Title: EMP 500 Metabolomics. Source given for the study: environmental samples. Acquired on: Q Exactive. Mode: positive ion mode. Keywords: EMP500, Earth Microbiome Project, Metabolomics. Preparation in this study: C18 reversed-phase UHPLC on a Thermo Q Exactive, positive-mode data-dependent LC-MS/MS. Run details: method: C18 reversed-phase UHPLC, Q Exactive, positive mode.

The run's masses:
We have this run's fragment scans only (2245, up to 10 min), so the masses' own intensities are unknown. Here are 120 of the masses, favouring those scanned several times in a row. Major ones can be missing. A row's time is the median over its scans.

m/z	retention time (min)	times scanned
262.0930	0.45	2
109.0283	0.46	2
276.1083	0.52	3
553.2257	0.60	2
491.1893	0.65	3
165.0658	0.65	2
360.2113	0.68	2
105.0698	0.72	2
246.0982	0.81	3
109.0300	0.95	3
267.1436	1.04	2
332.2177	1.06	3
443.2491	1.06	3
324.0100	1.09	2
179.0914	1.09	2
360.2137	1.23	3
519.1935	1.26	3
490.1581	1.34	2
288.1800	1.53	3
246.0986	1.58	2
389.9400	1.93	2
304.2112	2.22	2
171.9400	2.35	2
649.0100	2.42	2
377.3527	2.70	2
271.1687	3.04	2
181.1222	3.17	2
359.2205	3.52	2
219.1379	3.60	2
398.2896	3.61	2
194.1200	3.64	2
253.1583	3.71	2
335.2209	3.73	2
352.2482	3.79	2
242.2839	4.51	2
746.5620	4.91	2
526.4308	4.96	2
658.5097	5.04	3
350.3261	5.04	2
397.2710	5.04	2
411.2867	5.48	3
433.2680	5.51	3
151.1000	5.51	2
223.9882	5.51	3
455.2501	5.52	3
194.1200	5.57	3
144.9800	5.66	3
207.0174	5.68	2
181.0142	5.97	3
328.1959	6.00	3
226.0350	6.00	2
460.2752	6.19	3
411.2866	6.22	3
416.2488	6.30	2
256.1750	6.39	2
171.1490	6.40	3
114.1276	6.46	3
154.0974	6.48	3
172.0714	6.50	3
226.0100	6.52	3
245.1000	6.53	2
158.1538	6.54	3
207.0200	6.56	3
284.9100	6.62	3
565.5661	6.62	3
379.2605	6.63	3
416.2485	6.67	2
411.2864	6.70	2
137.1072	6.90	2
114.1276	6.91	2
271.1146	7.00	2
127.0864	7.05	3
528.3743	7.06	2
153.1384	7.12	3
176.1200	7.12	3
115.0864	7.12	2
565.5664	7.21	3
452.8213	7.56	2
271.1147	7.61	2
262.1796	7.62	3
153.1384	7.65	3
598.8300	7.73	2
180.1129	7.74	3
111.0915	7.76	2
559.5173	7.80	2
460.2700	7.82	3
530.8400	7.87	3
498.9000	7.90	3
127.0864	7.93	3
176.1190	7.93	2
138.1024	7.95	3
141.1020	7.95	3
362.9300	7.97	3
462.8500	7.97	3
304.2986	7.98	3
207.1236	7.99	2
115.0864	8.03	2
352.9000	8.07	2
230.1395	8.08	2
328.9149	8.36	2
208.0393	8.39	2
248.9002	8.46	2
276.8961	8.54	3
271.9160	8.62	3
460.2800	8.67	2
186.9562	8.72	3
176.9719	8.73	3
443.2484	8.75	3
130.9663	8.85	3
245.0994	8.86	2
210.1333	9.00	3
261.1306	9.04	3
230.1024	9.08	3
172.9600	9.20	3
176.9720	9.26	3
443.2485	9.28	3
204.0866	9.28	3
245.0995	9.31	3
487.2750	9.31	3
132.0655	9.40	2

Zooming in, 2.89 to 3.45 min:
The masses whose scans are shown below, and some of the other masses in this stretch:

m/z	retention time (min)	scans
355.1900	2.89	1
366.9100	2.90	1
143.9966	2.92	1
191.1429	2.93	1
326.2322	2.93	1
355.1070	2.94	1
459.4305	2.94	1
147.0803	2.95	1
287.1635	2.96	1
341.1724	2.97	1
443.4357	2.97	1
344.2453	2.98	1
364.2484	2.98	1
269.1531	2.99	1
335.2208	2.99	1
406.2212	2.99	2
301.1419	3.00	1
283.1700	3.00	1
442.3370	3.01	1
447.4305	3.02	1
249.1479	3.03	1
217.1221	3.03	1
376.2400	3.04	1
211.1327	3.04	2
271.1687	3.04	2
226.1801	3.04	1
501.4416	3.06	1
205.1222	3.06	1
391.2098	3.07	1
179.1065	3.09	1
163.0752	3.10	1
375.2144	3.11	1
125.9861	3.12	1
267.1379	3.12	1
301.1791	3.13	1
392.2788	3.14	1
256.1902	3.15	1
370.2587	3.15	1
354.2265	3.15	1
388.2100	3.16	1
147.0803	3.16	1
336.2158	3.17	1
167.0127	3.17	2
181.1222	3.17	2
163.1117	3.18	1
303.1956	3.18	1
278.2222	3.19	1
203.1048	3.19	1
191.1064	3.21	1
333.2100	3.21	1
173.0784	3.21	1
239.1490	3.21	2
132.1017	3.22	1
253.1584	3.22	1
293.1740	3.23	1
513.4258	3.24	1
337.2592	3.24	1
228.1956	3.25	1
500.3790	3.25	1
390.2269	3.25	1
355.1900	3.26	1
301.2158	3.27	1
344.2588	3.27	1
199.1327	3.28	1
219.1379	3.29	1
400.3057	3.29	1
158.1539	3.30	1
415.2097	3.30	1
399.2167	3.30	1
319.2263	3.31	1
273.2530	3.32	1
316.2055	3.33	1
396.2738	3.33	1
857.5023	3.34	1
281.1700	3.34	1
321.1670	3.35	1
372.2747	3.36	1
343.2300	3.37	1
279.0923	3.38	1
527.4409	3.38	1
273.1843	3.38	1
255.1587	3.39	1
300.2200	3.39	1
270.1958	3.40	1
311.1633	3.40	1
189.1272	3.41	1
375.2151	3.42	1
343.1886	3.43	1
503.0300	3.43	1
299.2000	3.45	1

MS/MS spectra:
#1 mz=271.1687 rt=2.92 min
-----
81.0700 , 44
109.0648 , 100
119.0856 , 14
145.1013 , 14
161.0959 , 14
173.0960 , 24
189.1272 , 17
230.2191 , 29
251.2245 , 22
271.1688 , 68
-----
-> Ion formula C18H23O2+; adduct and structure open.
Candidates for C18H22O2 [M+H]+, with the chance of each: 6,11-dimethylhexadeca-3,5,7,9,11,13-hexaene-2,15-dione, CC(=O)C=CC=C(C)C=CC=CC(C)=CC=CC(C)=O 21% | none of these 79%
Fragment ions: 271.1688 C18H23O2+ (precursor) | 189.1272 C13H17O+ (loss of C5H6O) | 173.0960 C12H13O+ (loss of C6H10O) | 161.0959 C11H13O+ (loss of C7H10O) | 145.1013 C11H13+ (loss of C7H10O2) | 119.0856 C9H11+ (loss of C9H12O2) | 109.0648 C7H9O+ (loss of C11H14O) | 81.0700 C6H9+ (loss of C12H14O2)

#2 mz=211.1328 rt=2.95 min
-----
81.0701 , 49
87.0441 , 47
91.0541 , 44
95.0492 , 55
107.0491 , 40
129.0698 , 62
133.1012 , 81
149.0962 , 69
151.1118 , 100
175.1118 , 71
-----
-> Ion C12H19O3+, likely [M+H]+ of C12H18O3; structure open.
Fragment ions: 175.1118 C12H15O+ (loss of 2 H2O) | 151.1118 C10H15O+ (loss of C2H4O2) | 149.0962 C10H13O+ (loss of C2H6O2) | 133.1012 C10H13+ (loss of C2H6O3) | 129.0698 C10H9+ | 107.0491 C7H7O+ (loss of C5H12O2) | 95.0492 C6H7O+ (loss of C6H12O2) | 91.0541 C7H7+ (loss of C5H12O3) | 87.0441 C4H7O2+ (loss of C8H12O) | 81.0701 C6H9+ (loss of C6H10O3)

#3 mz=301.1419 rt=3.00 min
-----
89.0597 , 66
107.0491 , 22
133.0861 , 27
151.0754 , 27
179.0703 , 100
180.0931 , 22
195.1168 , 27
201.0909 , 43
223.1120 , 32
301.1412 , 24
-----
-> Ion formula probably C16H22NaO4+. This ion alone may not settle the call.
Fragment ions: 301.1412 C16H22NaO4+ (precursor) | 223.1120 C16H15O+ | 201.0909 C13H13O2+ | 195.1168 C15H15+ | 180.0931 C14H12+• | 179.0703 C10H11O3+ (loss of C6H11NaO) | 151.0754 C9H11O2+ (loss of C7H11NaO2) | 107.0491 C7H7O+ (loss of C9H15NaO3)

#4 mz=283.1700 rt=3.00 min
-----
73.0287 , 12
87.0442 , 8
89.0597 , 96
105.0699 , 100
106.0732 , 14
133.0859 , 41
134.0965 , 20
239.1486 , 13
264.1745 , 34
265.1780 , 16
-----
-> Ion formula probably C19H23O2+. This scan alone may not settle the call.
Fragment ions: 105.0699 C8H9+ (loss of C11H14O2) | 87.0442 C4H7O2+ (loss of C15H16) | 73.0287 C3H5O2+

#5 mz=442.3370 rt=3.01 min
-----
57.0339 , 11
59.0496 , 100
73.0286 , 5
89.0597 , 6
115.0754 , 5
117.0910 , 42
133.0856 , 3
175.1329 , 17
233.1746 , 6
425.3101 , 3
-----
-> [M+NH4]+ of C21H44O8, probably PPG (7), CC(O)COC(C)COC(C)COC(C)COC(C)COC(C)COC(C)CO.
Candidates for C21H44O8 [M+NH4]+, with the chance of each: PPG (7), CC(O)COC(C)COC(C)COC(C)COC(C)COC(C)COC(C)CO 86% | CC(O)COCC(C)OCC(C)OCC(C)OCC(C)OCC(C)OCC(C)O 3% | none of these 11%
Fragment ions: 233.1746 C12H25O4+ | 175.1329 C9H19O3+ | 117.0910 C6H13O2+ | 115.0754 C6H11O2+ | 89.0597 C4H9O2+ from *COC(C)CO | 73.0286 C3H5O2+ | 59.0496 C3H7O+ | 57.0339 C3H5O+

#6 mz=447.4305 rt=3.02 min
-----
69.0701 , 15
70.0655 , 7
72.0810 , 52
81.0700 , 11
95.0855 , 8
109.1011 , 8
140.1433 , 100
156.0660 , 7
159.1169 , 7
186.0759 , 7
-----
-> Ion C29H55N2O+, likely [M+H]+ of C29H54N2O; structure open.
Fragment ions: 159.1169 C12H15+ | 140.1433 C9H18N+ | 109.1011 C8H13+ | 95.0855 C7H11+ | 81.0700 C6H9+ | 72.0810 C4H10N+ | 70.0655 C4H8N+ | 69.0701 C5H9+

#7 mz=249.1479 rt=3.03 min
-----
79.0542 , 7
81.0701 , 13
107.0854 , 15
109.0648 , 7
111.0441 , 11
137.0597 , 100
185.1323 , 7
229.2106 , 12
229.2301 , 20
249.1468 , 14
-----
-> Ion C15H21O3+, likely [M+H]+ of C15H20O3; structure open.
Fragment ions: 249.1468 C15H21O3+ (precursor) | 185.1323 C14H17+ (loss of CH2O2 + H2O) | 137.0597 C8H9O2+ (loss of C7H12O) | 111.0441 C6H7O2+ (loss of C9H14O) | 109.0648 C7H9O+ (loss of C8H12O2) | 107.0854 C8H11+ (loss of C7H10O3) | 81.0701 C6H9+ (loss of C9H12O3) | 79.0542 C6H7+ (loss of C9H14O3)

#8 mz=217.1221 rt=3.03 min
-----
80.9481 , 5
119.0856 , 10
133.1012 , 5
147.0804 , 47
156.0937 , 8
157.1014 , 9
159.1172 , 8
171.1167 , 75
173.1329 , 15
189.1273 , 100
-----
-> Ion formula C14H17O2+; adduct and structure open.
Fragment ions: 189.1273 C13H17O+ (loss of CO) | 173.1329 C13H17+ (loss of CO2) | 171.1167 C13H15+ (loss of CH2O2) | 159.1172 C12H15+ (loss of C2H2O2) | 157.1014 C12H13+ (loss of C2H4O2) | 147.0804 C10H11O+ (loss of C4H6O) | 133.1012 C10H13+ (loss of C4H4O2) | 119.0856 C9H11+ (loss of C5H6O2)

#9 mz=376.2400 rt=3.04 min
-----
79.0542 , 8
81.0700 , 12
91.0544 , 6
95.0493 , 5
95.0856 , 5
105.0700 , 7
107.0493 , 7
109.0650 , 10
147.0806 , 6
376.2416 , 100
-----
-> Fragments with one fitting formula: 109.0650 C7H9O+, 107.0493 C7H7O+, 105.0700 C8H9+, 95.0856 C7H11+, 95.0493 C6H7O+, 91.0544 C7H7+, 81.0700 C6H9+, 79.0542 C6H7+. Often a marker: 91.0544 (benzyl or tropylium); isomers are possible. Formula: undetermined. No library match.

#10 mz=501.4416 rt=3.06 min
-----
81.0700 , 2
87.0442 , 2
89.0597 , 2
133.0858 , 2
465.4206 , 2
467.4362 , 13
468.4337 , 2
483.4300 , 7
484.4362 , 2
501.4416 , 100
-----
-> Ion formula C32H57N2O2+; adduct and structure open.

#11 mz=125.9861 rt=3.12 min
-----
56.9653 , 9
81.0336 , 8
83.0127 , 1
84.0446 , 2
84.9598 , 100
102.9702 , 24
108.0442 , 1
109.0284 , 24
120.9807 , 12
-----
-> Likely calcium adduct ion: CaC3H4NO2+.

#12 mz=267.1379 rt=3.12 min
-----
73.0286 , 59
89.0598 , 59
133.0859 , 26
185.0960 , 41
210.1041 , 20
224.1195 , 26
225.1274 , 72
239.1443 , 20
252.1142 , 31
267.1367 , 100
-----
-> Ion formula probably C18H19O2+.
Fragment ions: 267.1367 C18H19O2+ (precursor) | 252.1142 C17H16O2+• | 239.1443 C17H19O+ (loss of CO) | 225.1274 C16H17O+ (loss of C2H2O) | 224.1195 C16H16O+• | 210.1041 C15H14O+• | 185.0960 C13H13O+ (loss of C5H6O) | 73.0286 C3H5O2+ (loss of C15H14)

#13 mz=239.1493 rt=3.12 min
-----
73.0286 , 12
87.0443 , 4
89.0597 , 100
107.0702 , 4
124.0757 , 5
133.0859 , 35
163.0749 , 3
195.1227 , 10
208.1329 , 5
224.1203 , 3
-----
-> [M+H]+ of C10H22O6, probably pentaethylene glycol, OCCOCCOCCOCCOCCO. Class: Organooxygen compounds.
Candidates for C10H22O6 [M+H]+, with the chance of each: pentaethylene glycol, OCCOCCOCCOCCOCCO 86% | none of these 14%
Fragment ions: 195.1227 C8H19O5+ (loss of C2H4O) | 133.0859 C6H13O3+ from *CCOCCOCCO | 89.0597 C4H9O2+ from *CCOCCO | 73.0286 C3H5O2+

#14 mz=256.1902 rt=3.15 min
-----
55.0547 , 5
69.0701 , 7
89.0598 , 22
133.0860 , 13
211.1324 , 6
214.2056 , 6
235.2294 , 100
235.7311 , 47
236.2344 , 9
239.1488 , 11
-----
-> Ion formula C14H26NO3+; adduct and structure open. This scan alone may not settle the call. Some main peaks are unassigned, so the spectrum may be mixed.

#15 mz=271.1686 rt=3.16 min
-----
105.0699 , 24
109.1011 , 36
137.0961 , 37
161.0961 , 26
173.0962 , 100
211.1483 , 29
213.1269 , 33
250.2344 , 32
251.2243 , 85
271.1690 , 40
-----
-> Ion formula C18H23O2+; adduct and structure open.
Fragment ions: 271.1690 C18H23O2+ (precursor) | 213.1269 C15H17O+ (loss of C3H6O) | 211.1483 C16H19+ (loss of C2H4O2) | 173.0962 C12H13O+ (loss of C6H10O) | 161.0961 C11H13O+ (loss of C7H10O) | 137.0961 C9H13O+ (loss of C9H10O) | 109.1011 C8H13+ (loss of C10H10O2) | 105.0699 C8H9+ (loss of C10H14O2)

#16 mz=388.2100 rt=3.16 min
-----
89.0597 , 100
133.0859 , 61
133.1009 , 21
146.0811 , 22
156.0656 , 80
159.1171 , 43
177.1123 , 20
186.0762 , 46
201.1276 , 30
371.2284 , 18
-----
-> Ion C22H30NO5+, likely [M+H]+ of C22H29NO5; structure open.
Fragment ions: 201.1276 C14H17O+ (loss of C8H13NO4) | 186.0762 C8H12NO4+ | 159.1171 C12H15+ | 156.0656 C7H10NO3+ | 146.0811 C6H12NO3+ | 133.1009 C10H13+

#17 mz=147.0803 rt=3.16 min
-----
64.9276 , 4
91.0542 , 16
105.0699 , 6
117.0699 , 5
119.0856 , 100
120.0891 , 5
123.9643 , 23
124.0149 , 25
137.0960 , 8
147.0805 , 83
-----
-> Ion formula C10H11O+; adduct and structure open.
Candidates for C10H12O2 [M+H-H2O]+, with the chance of each: 4-Isopropylbenzoic acid, CC(C)c1ccc(C(=O)O)cc1 5% | Thymoquinone, CC1=CC(=O)C(C(C)C)=CC1=O 3% | 2,4,6-trimethylbenzoic acid, Cc1cc(C)c(C(=O)O)c(C)c1 3% | none of these 89%
Fragment ions: 147.0805 C10H11O+ (precursor) | 119.0856 C9H11+ (loss of CO) | 117.0699 C9H9+ (loss of CH2O) | 105.0699 C8H9+ (loss of C2H2O) | 91.0542 C7H7+ (loss of C3H4O)

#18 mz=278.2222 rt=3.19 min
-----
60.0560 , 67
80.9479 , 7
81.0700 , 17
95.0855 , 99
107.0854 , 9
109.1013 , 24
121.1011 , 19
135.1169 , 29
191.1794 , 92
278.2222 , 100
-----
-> Fragments with one fitting formula: 135.1169 C10H15+, 121.1011 C9H13+, 109.1013 C8H13+, 107.0854 C8H11+, 95.0855 C7H11+, 81.0700 C6H9+. Tentative formulas, best first: C16H28N3O+, score 0.34. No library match.

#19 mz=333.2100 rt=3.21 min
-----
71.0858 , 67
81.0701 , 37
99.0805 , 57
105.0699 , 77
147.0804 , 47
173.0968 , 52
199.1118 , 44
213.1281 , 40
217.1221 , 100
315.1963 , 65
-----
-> Fragments with one fitting formula: 105.0699 C8H9+, 99.0805 C6H11O+, 81.0701 C6H9+, 71.0858 C5H11+. Formula: undetermined. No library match.

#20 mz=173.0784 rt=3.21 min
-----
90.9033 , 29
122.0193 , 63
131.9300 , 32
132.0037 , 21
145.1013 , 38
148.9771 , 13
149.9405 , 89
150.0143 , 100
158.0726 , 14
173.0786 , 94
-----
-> Ion formula probably C6H14NaO4+. This scan alone may not settle the call. Some main peaks are unassigned, so the spectrum may be mixed.

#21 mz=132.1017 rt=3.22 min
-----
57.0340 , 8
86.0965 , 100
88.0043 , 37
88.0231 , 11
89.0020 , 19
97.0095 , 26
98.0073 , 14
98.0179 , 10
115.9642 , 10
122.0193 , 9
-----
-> Ion C6H14NO2+, likely [M+H]+ of C6H13NO2; structure open.

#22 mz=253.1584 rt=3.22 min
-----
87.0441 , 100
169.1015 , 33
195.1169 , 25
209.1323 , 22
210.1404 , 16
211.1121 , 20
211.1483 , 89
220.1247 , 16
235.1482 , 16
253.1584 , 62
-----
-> Ion formula C18H21O+; adduct and structure open.
Fragment ions: 253.1584 C18H21O+ (precursor) | 235.1482 C18H19+ (loss of H2O) | 220.1247 C17H16+• | 211.1483 C16H19+ (loss of C2H2O) | 211.1121 C15H15O+ (loss of C3H6) | 210.1404 C16H18+• | 209.1323 C16H17+ (loss of C2H4O) | 195.1169 C15H15+ (loss of C3H6O) | 169.1015 C13H13+ (loss of C5H8O)

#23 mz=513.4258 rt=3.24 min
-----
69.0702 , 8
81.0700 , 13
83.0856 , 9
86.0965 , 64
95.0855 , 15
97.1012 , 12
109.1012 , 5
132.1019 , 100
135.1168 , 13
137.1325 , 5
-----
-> Ion C29H57N2O5+, likely [M+H]+ of C29H56N2O5; structure open.
Fragment ions: 137.1325 C10H17+ | 135.1168 C10H15+ | 132.1019 C6H14NO2+ | 109.1012 C8H13+ | 97.1012 C7H13+ | 95.0855 C7H11+ | 86.0965 C5H12N+ | 83.0856 C6H11+ | 81.0700 C6H9+ | 69.0702 C5H9+

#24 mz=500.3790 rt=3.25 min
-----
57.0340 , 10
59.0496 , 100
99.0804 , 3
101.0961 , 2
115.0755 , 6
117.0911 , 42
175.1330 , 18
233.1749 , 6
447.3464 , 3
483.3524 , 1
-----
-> [M+NH4]+ of C24H50O9, probably PPG (8), CC(O)COC(C)COC(C)COC(C)COC(C)COC(C)COC(C)COC(C)CO. Class: Organooxygen compounds.
Candidates for C24H50O9 [M+NH4]+, with the chance of each: PPG (8), CC(O)COC(C)COC(C)COC(C)COC(C)COC(C)COC(C)COC(C)CO 72% | CC(O)COC(C)COC(C)COC(C)COCC(C)OCC(C)OCC(C)OCC(C)O 6% | none of these 22%
Fragment ions: 233.1749 C12H25O4+ | 175.1330 C9H19O3+ | 117.0911 C6H13O2+ | 115.0755 C6H11O2+ | 59.0496 C3H7O+ | 57.0340 C3H5O+

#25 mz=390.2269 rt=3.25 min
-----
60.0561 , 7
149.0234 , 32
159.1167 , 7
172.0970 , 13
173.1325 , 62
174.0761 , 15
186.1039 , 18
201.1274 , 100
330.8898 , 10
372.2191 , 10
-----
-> Ion formula probably C22H32NO5+. This ion alone may not settle the call.
Fragment ions: 201.1274 C14H17O+ (loss of C8H15NO4) | 186.1039 C13H14O+• | 174.0761 C7H12NO4+ | 173.1325 C13H17+ | 172.0970 C8H14NO3+ | 159.1167 C12H15+ | 149.0234 C8H5O3+

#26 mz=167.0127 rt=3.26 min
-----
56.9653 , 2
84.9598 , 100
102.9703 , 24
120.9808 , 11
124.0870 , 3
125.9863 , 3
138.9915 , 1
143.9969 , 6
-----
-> Reads as inorganic or metal-containing ion.

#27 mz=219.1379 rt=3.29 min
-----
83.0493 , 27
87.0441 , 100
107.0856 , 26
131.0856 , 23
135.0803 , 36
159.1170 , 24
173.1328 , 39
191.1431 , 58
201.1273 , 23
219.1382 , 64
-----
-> Ion formula C14H19O2+; adduct and structure open.
Fragment ions: 219.1382 C14H19O2+ (precursor) | 201.1273 C14H17O+ (loss of H2O) | 191.1431 C13H19O+ (loss of CO) | 173.1328 C13H17+ (loss of CH2O2) | 159.1170 C12H15+ (loss of C2H4O2) | 135.0803 C9H11O+ (loss of C5H8O) | 131.0856 C10H11+ (loss of C4H8O2) | 107.0856 C8H11+ (loss of C6H8O2) | 87.0441 C4H7O2+ (loss of C10H12) | 83.0493 C5H7O+ (loss of C9H12O)

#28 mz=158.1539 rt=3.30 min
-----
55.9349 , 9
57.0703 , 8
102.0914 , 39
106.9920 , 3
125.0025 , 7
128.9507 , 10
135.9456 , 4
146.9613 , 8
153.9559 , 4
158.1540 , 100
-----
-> Ion C9H20NO+, likely [M+H]+ of C9H19NO; structure open.
Candidates for C9H19NO [M+H]+, with the chance of each: 3-methyl-N-(2-methylpropyl)butanamide, CC(C)CNC(=O)CC(C)C 6% | N-(2-methylpropyl)pentanamide, CCCCC(=O)NCC(C)C 6% | N,N-dibutylformamide, CCCCN(C=O)CCCC 5% | none of these 83%
Fragment ions: 158.1540 C9H20NO+ (precursor) | 102.0914 C5H12NO+ (loss of C4H8) | 57.0703 C4H9+ (loss of C5H11NO)

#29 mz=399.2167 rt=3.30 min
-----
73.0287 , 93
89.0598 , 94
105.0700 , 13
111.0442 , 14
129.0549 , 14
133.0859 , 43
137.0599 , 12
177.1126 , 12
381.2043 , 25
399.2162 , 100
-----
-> Ion formula probably C24H31O5+.
Fragment ions: 399.2162 C24H31O5+ (precursor) | 381.2043 C24H29O4+ (loss of H2O) | 137.0599 C8H9O2+ | 129.0549 C6H9O3+ | 111.0442 C6H7O2+ | 105.0700 C8H9+ | 73.0287 C3H5O2+

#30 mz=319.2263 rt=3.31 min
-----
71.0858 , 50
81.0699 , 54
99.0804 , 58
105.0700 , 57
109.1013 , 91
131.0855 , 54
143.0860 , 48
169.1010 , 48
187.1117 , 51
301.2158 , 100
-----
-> Ion formula C20H31O3+; adduct and structure open.
Fragment ions: 301.2158 C20H29O2+ (loss of H2O) | 187.1117 C13H15O+ (loss of C7H16O2) | 169.1010 C13H13+ | 143.0860 C11H11+ (loss of C9H20O3) | 131.0855 C10H11+ (loss of C10H20O3) | 109.1013 C8H13+ | 105.0700 C8H9+ | 99.0804 C6H11O+ | 81.0699 C6H9+ | 71.0858 C5H11+

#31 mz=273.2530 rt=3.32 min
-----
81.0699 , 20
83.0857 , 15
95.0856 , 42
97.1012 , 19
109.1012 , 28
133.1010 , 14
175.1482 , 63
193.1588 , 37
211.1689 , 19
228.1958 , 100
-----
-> Precursor loses C2H7N to 228.1958. Fragments with one fitting formula: 97.1012 C7H13+, 83.0857 C6H11+. Tentative formulas, best first: C15H33N2O2+, score 0.10. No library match.

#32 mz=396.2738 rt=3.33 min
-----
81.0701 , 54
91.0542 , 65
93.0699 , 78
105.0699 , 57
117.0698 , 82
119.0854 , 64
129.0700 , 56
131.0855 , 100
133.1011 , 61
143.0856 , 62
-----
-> Ion formula C22H38NO5+; adduct and structure open.
Fragment ions: 143.0856 C11H11+ | 133.1011 C10H13+ | 131.0855 C10H11+ | 129.0700 C10H9+ | 119.0854 C9H11+ | 117.0698 C9H9+ | 105.0699 C8H9+ | 93.0699 C7H9+ | 91.0542 C7H7+ | 81.0701 C6H9+

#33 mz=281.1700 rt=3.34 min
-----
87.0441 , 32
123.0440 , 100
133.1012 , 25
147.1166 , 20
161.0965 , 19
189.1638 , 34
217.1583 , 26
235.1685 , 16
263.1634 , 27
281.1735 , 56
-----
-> Fragments with one fitting formula: 133.1012 C10H13+, 87.0441 C4H7O2+. Formula: undetermined. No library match.

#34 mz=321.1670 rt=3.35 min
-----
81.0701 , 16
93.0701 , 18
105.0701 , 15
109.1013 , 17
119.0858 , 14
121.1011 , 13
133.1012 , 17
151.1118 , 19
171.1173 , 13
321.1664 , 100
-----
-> Ion formula probably C16H26NaO5+. This scan alone may not settle the call.
Fragment ions: 321.1664 C16H26NaO5+ (precursor) | 171.1173 C13H15+ | 151.1118 C10H15O+ (loss of C6H11NaO4) | 133.1012 C10H13+ (loss of C6H13NaO5) | 121.1011 C9H13+ | 119.0858 C9H11+ | 109.1013 C8H13+ | 105.0701 C8H9+ | 93.0701 C7H9+ | 81.0701 C6H9+

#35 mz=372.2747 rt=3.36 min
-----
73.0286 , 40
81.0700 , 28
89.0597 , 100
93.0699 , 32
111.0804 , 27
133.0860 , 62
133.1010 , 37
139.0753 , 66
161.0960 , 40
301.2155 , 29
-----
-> Ion C20H38NO5+, likely [M+NH4]+ of C20H34O5; structure open.
Fragment ions: 301.2155 C20H29O2+ | 161.0960 C11H13O+ | 139.0753 C8H11O2+ | 133.1010 C10H13+ | 111.0804 C7H11O+ | 93.0699 C7H9+ | 81.0700 C6H9+ | 73.0286 C3H5O2+

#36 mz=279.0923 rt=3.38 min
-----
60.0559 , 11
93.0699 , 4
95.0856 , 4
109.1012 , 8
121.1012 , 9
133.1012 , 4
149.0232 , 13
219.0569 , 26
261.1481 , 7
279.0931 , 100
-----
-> Ion formula probably C18H16OP+. This scan alone may not settle the call.

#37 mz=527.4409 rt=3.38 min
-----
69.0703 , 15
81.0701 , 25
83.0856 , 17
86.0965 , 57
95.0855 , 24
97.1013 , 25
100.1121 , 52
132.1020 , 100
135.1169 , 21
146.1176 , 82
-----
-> Tentative formulas, best first: C30H59N2O5+, score 0.78. Assuming C30H59N2O5+: assigned ions: 146.1176 C7H16NO2+, 135.1169 C10H15+, 132.1020 C6H14NO2+, 100.1121 C6H14N+, 97.1013 C7H13+, 95.0855 C7H11+, 86.0965 C5H12N+, 83.0856 C6H11+, 81.0701 C6H9+, 69.0703 C5H9+. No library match.

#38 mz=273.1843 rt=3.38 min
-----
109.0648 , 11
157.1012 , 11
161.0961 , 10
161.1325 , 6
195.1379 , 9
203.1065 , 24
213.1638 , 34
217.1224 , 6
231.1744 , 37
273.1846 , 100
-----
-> Ion formula C18H25O2+; adduct and structure open.
Fragment ions: 273.1846 C18H25O2+ (precursor) | 231.1744 C16H23O+ (loss of C2H2O) | 217.1224 C14H17O2+ (loss of C4H8) | 213.1638 C16H21+ (loss of C2H4O2) | 203.1065 C13H15O2+ (loss of C5H10) | 195.1379 C12H19O2+ (loss of C6H6) | 161.1325 C12H17+ (loss of C6H8O2) | 161.0961 C11H13O+ (loss of C7H12O) | 157.1012 C12H13+ (loss of C6H12O2) | 109.0648 C7H9O+ (loss of C11H16O)

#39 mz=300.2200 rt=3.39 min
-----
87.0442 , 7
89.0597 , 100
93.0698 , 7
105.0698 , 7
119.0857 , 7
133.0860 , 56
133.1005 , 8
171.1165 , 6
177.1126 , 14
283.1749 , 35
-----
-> Fragments with one fitting formula: 93.0698 C7H9+, 89.0597 C4H9O2+, 87.0442 C4H7O2+. Often a marker: 89.0597 (polyethylene glycol unit); isomers are possible. Formula: undetermined. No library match.

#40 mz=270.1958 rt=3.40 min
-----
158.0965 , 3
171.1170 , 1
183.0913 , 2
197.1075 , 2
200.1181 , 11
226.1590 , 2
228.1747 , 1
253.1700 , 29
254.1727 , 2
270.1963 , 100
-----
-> Ion C17H24N3+, likely [M+H]+ of C17H23N3; structure open.
Fragment ions: 270.1963 C17H24N3+ (precursor) | 253.1700 C17H21N2+ (loss of NH3) | 228.1747 C16H22N+ (loss of CH2N2) | 226.1590 C16H20N+ (loss of CH4N2) | 200.1181 C12H14N3+ (loss of C5H10) | 197.1075 C13H13N2+ (loss of C4H11N) | 183.0913 C12H11N2+ (loss of C5H13N) | 171.1170 C13H15+ (loss of C4H9N3) | 158.0965 C11H12N+ (loss of C6H12N2)

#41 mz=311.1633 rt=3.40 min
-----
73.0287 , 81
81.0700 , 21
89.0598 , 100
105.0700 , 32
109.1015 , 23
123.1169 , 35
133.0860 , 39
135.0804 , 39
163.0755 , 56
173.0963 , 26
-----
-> Ion formula probably C20H23O3+.
Fragment ions: 173.0963 C12H13O+ (loss of C8H10O2) | 163.0755 C10H11O2+ (loss of C10H12O) | 135.0804 C9H11O+ (loss of C11H12O2) | 123.1169 C9H15+ (loss of C11H8O3) | 109.1015 C8H13+ | 105.0700 C8H9+ | 81.0700 C6H9+ | 73.0287 C3H5O2+

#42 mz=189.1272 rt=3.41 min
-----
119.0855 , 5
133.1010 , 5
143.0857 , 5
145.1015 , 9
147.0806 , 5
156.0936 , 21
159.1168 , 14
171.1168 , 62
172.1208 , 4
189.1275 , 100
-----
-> Ion formula C13H17O+; adduct and structure open.
Fragment ions: 189.1275 C13H17O+ (precursor) | 171.1168 C13H15+ (loss of H2O) | 159.1168 C12H15+ (loss of CH2O) | 156.0936 C12H12+• | 147.0806 C10H11O+ (loss of C3H6) | 145.1015 C11H13+ (loss of C2H4O) | 143.0857 C11H11+ (loss of C2H6O) | 133.1010 C10H13+ (loss of C3H4O) | 119.0855 C9H11+ (loss of C4H6O)

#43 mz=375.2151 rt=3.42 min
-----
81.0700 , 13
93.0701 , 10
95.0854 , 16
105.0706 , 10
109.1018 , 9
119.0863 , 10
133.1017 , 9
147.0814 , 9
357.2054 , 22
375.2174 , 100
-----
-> Level 4: C22H31O5+.
Fragment ions: 375.2174 C22H31O5+ (precursor) | 357.2054 C22H29O4+ (loss of H2O) | 147.0814 C10H11O+ | 133.1017 C10H13+ | 119.0863 C9H11+ | 109.1018 C8H13+ | 105.0706 C8H9+ | 95.0854 C7H11+ | 93.0701 C7H9+ | 81.0700 C6H9+

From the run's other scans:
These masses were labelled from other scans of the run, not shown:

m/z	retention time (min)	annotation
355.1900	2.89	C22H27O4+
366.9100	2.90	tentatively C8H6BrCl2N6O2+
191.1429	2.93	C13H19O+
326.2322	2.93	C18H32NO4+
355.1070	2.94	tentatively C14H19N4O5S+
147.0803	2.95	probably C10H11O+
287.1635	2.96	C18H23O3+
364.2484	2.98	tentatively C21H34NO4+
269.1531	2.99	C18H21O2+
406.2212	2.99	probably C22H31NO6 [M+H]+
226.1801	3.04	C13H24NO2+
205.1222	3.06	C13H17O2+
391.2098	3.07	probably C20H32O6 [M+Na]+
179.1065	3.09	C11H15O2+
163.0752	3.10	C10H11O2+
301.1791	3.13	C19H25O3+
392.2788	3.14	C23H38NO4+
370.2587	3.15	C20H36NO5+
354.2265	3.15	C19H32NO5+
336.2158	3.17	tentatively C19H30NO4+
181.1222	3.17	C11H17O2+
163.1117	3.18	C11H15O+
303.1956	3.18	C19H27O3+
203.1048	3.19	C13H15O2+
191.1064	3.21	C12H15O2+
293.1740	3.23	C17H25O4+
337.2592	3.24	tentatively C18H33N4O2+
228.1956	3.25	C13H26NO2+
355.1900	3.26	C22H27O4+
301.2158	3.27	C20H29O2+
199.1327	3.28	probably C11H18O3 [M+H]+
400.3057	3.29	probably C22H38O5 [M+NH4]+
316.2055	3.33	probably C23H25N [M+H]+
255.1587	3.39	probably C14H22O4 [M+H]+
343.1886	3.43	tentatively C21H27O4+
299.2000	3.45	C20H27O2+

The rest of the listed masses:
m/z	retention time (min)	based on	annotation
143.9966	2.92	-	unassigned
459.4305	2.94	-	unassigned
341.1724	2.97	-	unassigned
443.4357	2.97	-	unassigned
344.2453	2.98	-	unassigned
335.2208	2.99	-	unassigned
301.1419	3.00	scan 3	tentatively C16H22NaO4+
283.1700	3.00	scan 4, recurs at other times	tentatively C19H23O2+ (perhaps background, or a peak's tail)
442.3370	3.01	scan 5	likely PPG (7), C21H44O8 [M+NH4]+, usually a lab contaminant
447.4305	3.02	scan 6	probably C29H54N2O [M+H]+
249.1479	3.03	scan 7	probably C15H20O3 [M+H]+
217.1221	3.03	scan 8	C14H17O2+
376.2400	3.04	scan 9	unassigned
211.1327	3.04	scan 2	probably C12H18O3 [M+H]+
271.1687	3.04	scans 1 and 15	C18H23O2+
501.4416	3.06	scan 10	probably C32H57N2O2+
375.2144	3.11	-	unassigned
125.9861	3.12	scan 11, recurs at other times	probably a calcium adduct ion (perhaps background, or a peak's tail)
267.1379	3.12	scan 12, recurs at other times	tentatively C18H19O2+ (perhaps background, or a peak's tail)
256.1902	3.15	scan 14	probably C14H26NO3+ (the spectrum may be mixed)
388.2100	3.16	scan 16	probably C22H29NO5 [M+H]+
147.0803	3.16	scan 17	C10H11O+
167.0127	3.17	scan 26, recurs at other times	probably an inorganic or metal-containing ion (perhaps background, or a peak's tail)
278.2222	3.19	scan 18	unassigned
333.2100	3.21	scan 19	unassigned
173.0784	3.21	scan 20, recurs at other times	tentatively C6H14NaO4+ (the spectrum may be mixed) (perhaps background, or a peak's tail)
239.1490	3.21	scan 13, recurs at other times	likely pentaethylene glycol, C10H22O6 [M+H]+, usually a lab contaminant (perhaps background, or a peak's tail)
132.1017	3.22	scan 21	probably C6H13NO2 [M+H]+
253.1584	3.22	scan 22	C18H21O+
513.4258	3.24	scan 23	probably C29H56N2O5 [M+H]+
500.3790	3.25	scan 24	likely PPG (8), C24H50O9 [M+NH4]+, usually a lab contaminant
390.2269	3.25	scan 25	tentatively C22H32NO5+
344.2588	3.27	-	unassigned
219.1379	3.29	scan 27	C14H19O2+
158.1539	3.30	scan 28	probably C9H19NO [M+H]+
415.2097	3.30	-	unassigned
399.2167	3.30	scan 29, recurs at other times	tentatively C24H31O5+ (perhaps background, or a peak's tail)
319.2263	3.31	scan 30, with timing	probably [M+H-2H2O]+ of the molecule that gives 372.2747 (C20H34O5)
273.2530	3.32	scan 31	unassigned
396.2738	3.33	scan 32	C22H38NO5+
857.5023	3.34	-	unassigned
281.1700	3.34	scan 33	unassigned
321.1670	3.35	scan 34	tentatively C16H26NaO5+
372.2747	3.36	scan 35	probably C20H34O5 [M+NH4]+
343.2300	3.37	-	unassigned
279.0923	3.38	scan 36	tentatively C18H16OP+
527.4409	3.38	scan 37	unassigned
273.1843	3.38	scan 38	C18H25O2+
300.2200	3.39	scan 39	unassigned
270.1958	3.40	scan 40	probably C17H23N3 [M+H]+
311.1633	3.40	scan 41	tentatively C20H23O3+
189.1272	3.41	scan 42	C13H17O+
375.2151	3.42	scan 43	C22H31O5+
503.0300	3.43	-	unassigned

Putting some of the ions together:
- At 3.36 min, 2 masses probably come from one molecule, C20H34O5: 372.2747 [M+NH4]+ and 319.2263 [M+H-2H2O]+.